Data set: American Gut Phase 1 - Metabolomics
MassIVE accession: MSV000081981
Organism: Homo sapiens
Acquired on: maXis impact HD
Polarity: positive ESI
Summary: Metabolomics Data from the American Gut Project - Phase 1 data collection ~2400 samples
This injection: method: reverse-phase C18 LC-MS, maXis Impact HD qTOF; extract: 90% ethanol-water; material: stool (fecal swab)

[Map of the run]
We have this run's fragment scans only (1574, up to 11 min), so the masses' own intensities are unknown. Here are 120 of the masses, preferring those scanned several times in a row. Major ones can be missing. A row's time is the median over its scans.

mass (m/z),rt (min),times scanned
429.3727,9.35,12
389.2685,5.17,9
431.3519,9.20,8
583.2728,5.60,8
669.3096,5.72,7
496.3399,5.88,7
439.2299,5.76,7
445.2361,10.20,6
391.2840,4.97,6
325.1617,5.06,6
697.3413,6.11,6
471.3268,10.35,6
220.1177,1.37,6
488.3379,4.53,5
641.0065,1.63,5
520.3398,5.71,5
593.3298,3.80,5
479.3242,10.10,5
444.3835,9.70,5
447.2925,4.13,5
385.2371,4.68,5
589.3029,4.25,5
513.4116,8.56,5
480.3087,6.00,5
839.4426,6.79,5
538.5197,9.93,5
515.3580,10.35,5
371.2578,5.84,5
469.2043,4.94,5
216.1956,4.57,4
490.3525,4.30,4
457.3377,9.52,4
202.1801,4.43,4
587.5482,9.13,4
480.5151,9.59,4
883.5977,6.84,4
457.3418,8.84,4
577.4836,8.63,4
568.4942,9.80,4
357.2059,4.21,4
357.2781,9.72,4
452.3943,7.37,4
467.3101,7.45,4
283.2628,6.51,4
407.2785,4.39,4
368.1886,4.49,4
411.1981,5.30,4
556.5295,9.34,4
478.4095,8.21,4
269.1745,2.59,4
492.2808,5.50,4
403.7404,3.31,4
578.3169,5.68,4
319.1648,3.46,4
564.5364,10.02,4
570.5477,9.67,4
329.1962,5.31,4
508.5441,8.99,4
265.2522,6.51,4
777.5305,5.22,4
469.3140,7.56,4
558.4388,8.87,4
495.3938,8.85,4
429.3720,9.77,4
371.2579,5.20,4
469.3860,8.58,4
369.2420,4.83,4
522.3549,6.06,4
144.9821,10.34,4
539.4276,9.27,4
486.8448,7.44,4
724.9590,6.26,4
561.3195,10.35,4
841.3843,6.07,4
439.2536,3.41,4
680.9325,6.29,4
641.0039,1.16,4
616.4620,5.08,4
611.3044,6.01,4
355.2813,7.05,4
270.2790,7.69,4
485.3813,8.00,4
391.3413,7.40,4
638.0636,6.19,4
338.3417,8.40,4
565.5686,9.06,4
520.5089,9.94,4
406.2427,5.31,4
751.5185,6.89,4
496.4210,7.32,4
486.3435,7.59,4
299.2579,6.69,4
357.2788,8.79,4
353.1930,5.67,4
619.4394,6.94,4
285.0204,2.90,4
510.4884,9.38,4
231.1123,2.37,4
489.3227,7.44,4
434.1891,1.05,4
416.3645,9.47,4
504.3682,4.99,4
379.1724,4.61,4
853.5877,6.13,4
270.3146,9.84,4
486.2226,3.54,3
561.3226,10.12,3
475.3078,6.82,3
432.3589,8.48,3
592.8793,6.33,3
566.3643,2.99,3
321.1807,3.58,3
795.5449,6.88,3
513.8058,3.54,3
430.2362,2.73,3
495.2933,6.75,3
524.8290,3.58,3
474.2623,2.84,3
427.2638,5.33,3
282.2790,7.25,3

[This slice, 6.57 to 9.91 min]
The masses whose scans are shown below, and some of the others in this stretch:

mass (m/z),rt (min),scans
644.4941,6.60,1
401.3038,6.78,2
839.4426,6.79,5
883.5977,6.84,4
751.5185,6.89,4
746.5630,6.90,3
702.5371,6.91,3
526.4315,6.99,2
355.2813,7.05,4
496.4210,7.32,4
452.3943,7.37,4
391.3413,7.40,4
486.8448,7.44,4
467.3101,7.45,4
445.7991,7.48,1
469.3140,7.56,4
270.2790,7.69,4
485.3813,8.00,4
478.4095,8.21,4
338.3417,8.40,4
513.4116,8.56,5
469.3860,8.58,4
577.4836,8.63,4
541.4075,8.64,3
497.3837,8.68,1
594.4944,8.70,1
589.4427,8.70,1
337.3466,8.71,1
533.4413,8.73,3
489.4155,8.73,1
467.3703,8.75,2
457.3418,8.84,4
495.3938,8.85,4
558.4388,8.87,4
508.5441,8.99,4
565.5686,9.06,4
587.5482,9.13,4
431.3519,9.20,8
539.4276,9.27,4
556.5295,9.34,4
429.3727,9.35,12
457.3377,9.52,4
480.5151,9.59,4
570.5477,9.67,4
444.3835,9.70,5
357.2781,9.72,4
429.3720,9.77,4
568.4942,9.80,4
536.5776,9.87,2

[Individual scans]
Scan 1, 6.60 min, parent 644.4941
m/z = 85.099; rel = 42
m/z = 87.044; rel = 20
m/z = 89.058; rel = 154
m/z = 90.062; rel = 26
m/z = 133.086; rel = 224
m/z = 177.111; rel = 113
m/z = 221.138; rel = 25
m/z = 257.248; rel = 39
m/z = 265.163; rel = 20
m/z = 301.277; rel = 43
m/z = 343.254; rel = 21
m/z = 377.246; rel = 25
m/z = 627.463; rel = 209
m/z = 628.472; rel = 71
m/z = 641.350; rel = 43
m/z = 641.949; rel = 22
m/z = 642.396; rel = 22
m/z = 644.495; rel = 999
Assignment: Ion C32H70NO11+, likely [M+NH4]+ of C32H66O11; structure open. Class: Organooxygen compounds.
Peak formulas, by exact mass:
  87.044 C4H7O2+
  133.086 C6H13O3+
  177.111 C8H17O4+
  221.138 C10H21O5+
  265.163 C12H25O6+
  301.277 C21H35N+•
  627.463 C32H67O11+ loss of NH3
  644.495 C32H70NO11+ precursor
Structure candidates for C32H66O11 [M+NH4]+, most likely first:
  CCCCCCCCCCCCOCCOCCOCCOCCOCCOCCOCCOCCOCCOCCO 0.51
  something else 0.49

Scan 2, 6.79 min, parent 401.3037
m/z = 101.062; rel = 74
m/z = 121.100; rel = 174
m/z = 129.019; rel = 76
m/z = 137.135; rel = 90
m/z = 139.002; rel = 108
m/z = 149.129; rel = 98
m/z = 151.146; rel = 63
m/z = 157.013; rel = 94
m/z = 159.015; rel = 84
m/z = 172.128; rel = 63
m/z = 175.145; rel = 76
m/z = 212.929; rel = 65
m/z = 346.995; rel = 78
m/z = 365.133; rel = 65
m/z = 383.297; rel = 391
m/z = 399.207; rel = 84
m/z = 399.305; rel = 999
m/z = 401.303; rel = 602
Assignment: Ion formula probably C26H41O3+. This scan alone may not settle the call. Some main peaks are unassigned, so the spectrum may be mixed.

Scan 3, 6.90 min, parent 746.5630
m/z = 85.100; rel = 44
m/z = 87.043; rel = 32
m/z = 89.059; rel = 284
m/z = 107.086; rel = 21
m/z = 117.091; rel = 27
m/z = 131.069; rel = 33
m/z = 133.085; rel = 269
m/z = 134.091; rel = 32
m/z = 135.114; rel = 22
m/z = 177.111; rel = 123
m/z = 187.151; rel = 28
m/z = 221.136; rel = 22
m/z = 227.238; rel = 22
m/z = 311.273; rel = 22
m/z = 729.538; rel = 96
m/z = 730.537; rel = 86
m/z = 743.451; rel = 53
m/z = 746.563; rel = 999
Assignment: Ion C37H80NO13+, likely [M+NH4]+ of C37H76O13; structure open. Class: Organooxygen compounds.
Peak formulas, by exact mass:
  85.100 C6H13+
  87.043 C4H7O2+
  89.059 C4H9O2+
  107.086 C8H11+
  117.091 C6H13O2+
  131.069 C6H11O3+
  133.085 C6H13O3+
  177.111 C8H17O4+
  221.136 C10H21O5+
  311.273 C23H35+
  746.563 C37H80NO13+ precursor
Structure candidates for C37H76O13 [M+NH4]+, most likely first:
  CCCCCCCCCCCCCOCCOCCOCCOCCOCCOCCOCCOCCOCCOCCOCCOCCO 0.34
  CC(C)CCCCCCCCCCOCCOCCOCCOCCOCCOCCOCCOCCOCCOCCOCCOCCO 0.06
  something else 0.60

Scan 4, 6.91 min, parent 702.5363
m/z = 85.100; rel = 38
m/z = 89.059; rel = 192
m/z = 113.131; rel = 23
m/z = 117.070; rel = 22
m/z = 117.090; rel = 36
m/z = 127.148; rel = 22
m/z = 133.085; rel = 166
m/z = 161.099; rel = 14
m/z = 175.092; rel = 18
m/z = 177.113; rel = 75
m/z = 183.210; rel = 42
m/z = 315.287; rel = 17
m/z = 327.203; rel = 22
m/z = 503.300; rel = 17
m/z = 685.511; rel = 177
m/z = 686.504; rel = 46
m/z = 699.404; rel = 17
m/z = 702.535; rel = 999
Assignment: The ion is C35H76NO12+.
Peak formulas, by exact mass:
  85.100 C6H13+
  89.059 C4H9O2+
  117.090 C6H13O2+
  127.148 C9H19+
  133.085 C6H13O3+
  177.113 C11H15NO+•
  183.210 C13H27+
  315.287 C19H39O3+
  327.203 C17H29NO5+•
  686.504 C34H72NO12+ loss of CH4
  702.535 C35H76NO12+ precursor

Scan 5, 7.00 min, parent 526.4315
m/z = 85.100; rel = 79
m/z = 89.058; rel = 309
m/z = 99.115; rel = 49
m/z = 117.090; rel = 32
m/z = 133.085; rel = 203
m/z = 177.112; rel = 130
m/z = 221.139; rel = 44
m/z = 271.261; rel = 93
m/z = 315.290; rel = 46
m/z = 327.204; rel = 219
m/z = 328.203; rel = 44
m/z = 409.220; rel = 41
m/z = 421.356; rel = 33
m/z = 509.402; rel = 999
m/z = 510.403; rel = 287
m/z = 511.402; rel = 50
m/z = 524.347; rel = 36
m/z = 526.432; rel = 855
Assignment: Ion C27H60NO8+, likely [M+NH4]+ of C27H56O8; structure open.
Peak formulas, by exact mass:
  85.100 C6H13+
  271.261 C17H35O2+
  509.402 C27H57O8+ loss of NH3
  526.432 C27H60NO8+ precursor
Structure candidates for C27H56O8 [M+NH4]+, most likely first:
  CCCCCCCCCCCCCOCCOCCOCCOCCOCCOCCOCCO 0.23
  CC(C)CCCCCCCCCCOCCOCCOCCOCCOCCOCCOCCO 0.16
  something else 0.61

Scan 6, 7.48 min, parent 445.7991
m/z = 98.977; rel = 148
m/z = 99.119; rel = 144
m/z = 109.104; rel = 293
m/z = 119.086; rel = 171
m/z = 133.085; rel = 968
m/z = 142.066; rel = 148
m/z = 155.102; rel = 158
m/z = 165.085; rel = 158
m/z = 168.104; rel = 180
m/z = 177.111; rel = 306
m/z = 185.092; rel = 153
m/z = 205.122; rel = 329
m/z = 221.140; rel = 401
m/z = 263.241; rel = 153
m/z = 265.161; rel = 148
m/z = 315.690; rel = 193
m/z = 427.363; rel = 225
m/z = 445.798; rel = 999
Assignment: Formula: undetermined. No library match.

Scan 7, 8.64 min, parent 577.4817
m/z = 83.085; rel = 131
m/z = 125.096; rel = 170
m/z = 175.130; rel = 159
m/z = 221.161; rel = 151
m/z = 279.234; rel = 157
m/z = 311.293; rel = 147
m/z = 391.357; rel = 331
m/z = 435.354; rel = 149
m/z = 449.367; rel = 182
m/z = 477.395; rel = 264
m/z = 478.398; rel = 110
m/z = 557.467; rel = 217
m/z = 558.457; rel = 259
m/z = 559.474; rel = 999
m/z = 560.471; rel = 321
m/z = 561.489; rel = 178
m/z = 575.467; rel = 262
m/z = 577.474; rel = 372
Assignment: Ion formula probably C36H65O5+.

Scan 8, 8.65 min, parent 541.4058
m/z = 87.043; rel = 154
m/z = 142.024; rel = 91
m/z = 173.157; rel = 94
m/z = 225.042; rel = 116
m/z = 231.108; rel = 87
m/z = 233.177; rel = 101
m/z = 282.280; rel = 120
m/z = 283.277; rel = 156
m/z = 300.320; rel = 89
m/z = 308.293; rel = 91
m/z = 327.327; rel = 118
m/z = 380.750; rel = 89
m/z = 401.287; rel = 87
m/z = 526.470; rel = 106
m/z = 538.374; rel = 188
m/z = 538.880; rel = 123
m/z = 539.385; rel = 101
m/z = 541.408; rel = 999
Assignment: Ion formula probably C29H58NaO7+. This ion alone may not settle the call.

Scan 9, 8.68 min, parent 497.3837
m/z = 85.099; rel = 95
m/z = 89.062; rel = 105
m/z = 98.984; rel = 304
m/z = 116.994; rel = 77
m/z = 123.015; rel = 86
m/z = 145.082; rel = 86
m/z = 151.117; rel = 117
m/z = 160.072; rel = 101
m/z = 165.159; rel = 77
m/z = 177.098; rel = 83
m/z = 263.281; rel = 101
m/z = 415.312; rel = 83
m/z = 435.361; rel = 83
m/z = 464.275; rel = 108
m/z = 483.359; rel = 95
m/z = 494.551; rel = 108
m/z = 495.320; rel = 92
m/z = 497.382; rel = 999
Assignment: Formula: undetermined. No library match.

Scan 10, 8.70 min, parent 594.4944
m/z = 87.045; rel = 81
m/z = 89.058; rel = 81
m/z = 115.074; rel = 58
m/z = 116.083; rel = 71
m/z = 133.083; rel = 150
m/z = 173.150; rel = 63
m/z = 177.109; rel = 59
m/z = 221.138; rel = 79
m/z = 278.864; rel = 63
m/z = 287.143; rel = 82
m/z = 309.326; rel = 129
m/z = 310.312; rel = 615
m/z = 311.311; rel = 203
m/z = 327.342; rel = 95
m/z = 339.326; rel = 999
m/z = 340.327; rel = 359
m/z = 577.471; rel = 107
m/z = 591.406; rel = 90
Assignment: Ion formula probably C32H68NO8+. This scan alone may not settle the call.

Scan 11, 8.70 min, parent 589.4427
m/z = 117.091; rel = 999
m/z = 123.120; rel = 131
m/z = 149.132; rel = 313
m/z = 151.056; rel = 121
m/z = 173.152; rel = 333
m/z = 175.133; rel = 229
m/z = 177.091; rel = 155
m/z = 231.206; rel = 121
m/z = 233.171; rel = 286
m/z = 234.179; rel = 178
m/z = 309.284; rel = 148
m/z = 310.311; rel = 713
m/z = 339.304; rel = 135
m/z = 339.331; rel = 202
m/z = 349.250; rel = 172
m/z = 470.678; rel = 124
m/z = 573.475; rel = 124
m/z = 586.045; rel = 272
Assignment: Ion formula probably C36H61O6+. This scan alone may not settle the call. Some main peaks are unassigned, so the spectrum may be mixed.

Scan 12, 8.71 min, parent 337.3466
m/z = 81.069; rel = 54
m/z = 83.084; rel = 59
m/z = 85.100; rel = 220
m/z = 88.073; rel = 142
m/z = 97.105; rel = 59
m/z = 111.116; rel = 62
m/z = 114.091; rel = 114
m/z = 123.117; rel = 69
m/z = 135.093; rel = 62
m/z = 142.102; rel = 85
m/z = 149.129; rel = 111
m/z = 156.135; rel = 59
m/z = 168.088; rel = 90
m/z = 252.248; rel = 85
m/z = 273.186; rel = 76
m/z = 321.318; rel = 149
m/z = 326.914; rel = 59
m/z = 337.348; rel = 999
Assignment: Low-mass fragments fit 111.116 C8H15+, 85.100 C6H13+, 83.084 C6H11+, 81.069 C6H9+. Formula: undetermined. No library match.

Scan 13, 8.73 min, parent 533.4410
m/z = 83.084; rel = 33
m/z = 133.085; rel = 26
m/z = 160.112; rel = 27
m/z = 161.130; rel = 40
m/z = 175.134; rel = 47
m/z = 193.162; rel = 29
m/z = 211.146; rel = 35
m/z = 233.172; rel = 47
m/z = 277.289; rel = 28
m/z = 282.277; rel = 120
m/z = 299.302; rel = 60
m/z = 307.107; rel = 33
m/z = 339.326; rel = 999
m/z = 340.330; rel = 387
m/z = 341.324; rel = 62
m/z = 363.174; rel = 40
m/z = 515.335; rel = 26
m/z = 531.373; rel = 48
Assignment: Ion C30H61O7+, likely [M+H]+ of C30H60O7; structure open.
Peak formulas, by exact mass:
  339.326 C22H43O2+
Structure candidates for C30H60O7 [M+H]+, most likely first:
  CCCCCCCCCCCCCCCCCCCC(=O)OCCOCCOCCOCCOCCO (in silico) 0.15
  something else 0.85

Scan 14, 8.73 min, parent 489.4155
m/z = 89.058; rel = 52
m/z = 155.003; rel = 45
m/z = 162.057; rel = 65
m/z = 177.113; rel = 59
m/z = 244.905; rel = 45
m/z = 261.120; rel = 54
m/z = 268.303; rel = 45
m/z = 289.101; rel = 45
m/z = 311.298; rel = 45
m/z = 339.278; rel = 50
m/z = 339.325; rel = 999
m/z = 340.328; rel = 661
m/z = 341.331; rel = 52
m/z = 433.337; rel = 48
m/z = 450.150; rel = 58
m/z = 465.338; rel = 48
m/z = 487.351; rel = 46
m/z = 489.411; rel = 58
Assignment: Ion formula probably C28H57O6+. This scan alone may not settle the call.
Peak formulas, by exact mass:
  339.325 C22H43O2+
  489.411 C28H57O6+ precursor

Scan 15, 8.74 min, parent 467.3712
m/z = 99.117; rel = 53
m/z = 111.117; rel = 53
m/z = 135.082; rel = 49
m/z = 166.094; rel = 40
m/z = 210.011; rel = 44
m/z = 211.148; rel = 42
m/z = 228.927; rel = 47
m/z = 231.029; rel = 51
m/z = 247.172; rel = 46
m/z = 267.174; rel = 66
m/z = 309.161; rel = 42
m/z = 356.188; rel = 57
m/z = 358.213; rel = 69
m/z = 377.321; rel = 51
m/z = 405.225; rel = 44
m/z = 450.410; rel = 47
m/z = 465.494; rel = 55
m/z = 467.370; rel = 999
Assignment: Ion formula probably C26H52NaO5+. This ion alone may not settle the call.

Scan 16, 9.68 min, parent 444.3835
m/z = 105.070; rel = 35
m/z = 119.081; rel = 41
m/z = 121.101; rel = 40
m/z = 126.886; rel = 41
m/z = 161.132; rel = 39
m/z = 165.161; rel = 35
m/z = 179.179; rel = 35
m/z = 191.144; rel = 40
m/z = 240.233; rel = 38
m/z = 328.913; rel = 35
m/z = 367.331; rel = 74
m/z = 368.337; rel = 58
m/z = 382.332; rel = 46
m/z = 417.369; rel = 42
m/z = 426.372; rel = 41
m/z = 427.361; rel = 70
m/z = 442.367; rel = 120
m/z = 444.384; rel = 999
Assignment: Ion formula probably C29H50NO2+.

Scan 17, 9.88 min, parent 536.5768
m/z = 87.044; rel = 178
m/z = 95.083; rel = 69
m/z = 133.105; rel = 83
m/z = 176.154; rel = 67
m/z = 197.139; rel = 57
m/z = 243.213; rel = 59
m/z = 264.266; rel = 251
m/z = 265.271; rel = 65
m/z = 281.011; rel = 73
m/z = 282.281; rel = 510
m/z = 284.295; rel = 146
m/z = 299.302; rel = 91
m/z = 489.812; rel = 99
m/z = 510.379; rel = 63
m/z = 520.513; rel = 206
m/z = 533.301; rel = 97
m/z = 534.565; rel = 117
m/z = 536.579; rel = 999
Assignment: Low-mass fragments fit 87.044 C4H7O2+. Formula: undetermined. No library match.

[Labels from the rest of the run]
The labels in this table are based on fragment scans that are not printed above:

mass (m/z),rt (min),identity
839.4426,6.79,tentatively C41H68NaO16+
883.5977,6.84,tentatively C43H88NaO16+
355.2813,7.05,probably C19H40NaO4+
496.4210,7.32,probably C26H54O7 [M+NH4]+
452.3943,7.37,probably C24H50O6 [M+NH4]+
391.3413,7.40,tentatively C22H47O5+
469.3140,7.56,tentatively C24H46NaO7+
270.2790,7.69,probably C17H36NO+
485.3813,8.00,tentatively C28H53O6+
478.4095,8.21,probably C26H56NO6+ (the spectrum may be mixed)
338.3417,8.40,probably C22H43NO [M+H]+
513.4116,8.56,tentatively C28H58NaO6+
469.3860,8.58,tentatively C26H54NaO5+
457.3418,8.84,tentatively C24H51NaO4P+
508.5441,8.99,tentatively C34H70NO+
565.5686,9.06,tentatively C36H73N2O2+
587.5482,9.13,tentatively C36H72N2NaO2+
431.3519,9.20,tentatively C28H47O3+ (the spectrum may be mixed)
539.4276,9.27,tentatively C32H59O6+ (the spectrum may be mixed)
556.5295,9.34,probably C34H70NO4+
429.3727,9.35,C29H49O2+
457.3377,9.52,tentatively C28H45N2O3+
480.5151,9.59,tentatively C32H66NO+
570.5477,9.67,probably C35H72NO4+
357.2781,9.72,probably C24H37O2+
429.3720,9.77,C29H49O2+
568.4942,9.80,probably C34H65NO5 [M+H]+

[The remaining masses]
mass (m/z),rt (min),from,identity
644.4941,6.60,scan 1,probably C32H66O11 [M+NH4]+
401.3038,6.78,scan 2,tentatively C26H41O3+ (the spectrum may be mixed)
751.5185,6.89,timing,"probably [M+Na]+ of the molecule that gives 746.5630 (C37H76O13), in a PEG-type series, so probably a contaminant"
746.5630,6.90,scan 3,"probably C37H76O13 [M+NH4]+, in a PEG-type series, so probably a contaminant"
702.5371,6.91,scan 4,"C35H76NO12+, in a PEG-type series, so probably a contaminant"
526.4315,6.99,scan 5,"probably C27H56O8 [M+NH4]+, in a PEG-type series, so probably a contaminant"
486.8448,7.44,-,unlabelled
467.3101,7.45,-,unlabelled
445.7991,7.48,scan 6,unlabelled
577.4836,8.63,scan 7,tentatively C36H65O5+
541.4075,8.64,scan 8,tentatively C29H58NaO7+
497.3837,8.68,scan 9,unlabelled
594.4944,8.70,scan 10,tentatively C32H68NO8+
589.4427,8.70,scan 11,tentatively C36H61O6+ (the spectrum may be mixed)
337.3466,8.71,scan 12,unlabelled
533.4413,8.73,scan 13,probably C30H60O7 [M+H]+
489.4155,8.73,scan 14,tentatively C28H57O6+
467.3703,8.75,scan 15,tentatively C26H52NaO5+
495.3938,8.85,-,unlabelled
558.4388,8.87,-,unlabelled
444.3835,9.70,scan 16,tentatively C29H50NO2+
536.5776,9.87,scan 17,unlabelled

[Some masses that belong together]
- At 6.90 min, 2 masses probably come from one molecule, C37H76O13, in a PEG-type series, so probably a contaminant: 746.5630 [M+NH4]+ and 751.5185 [M+Na]+.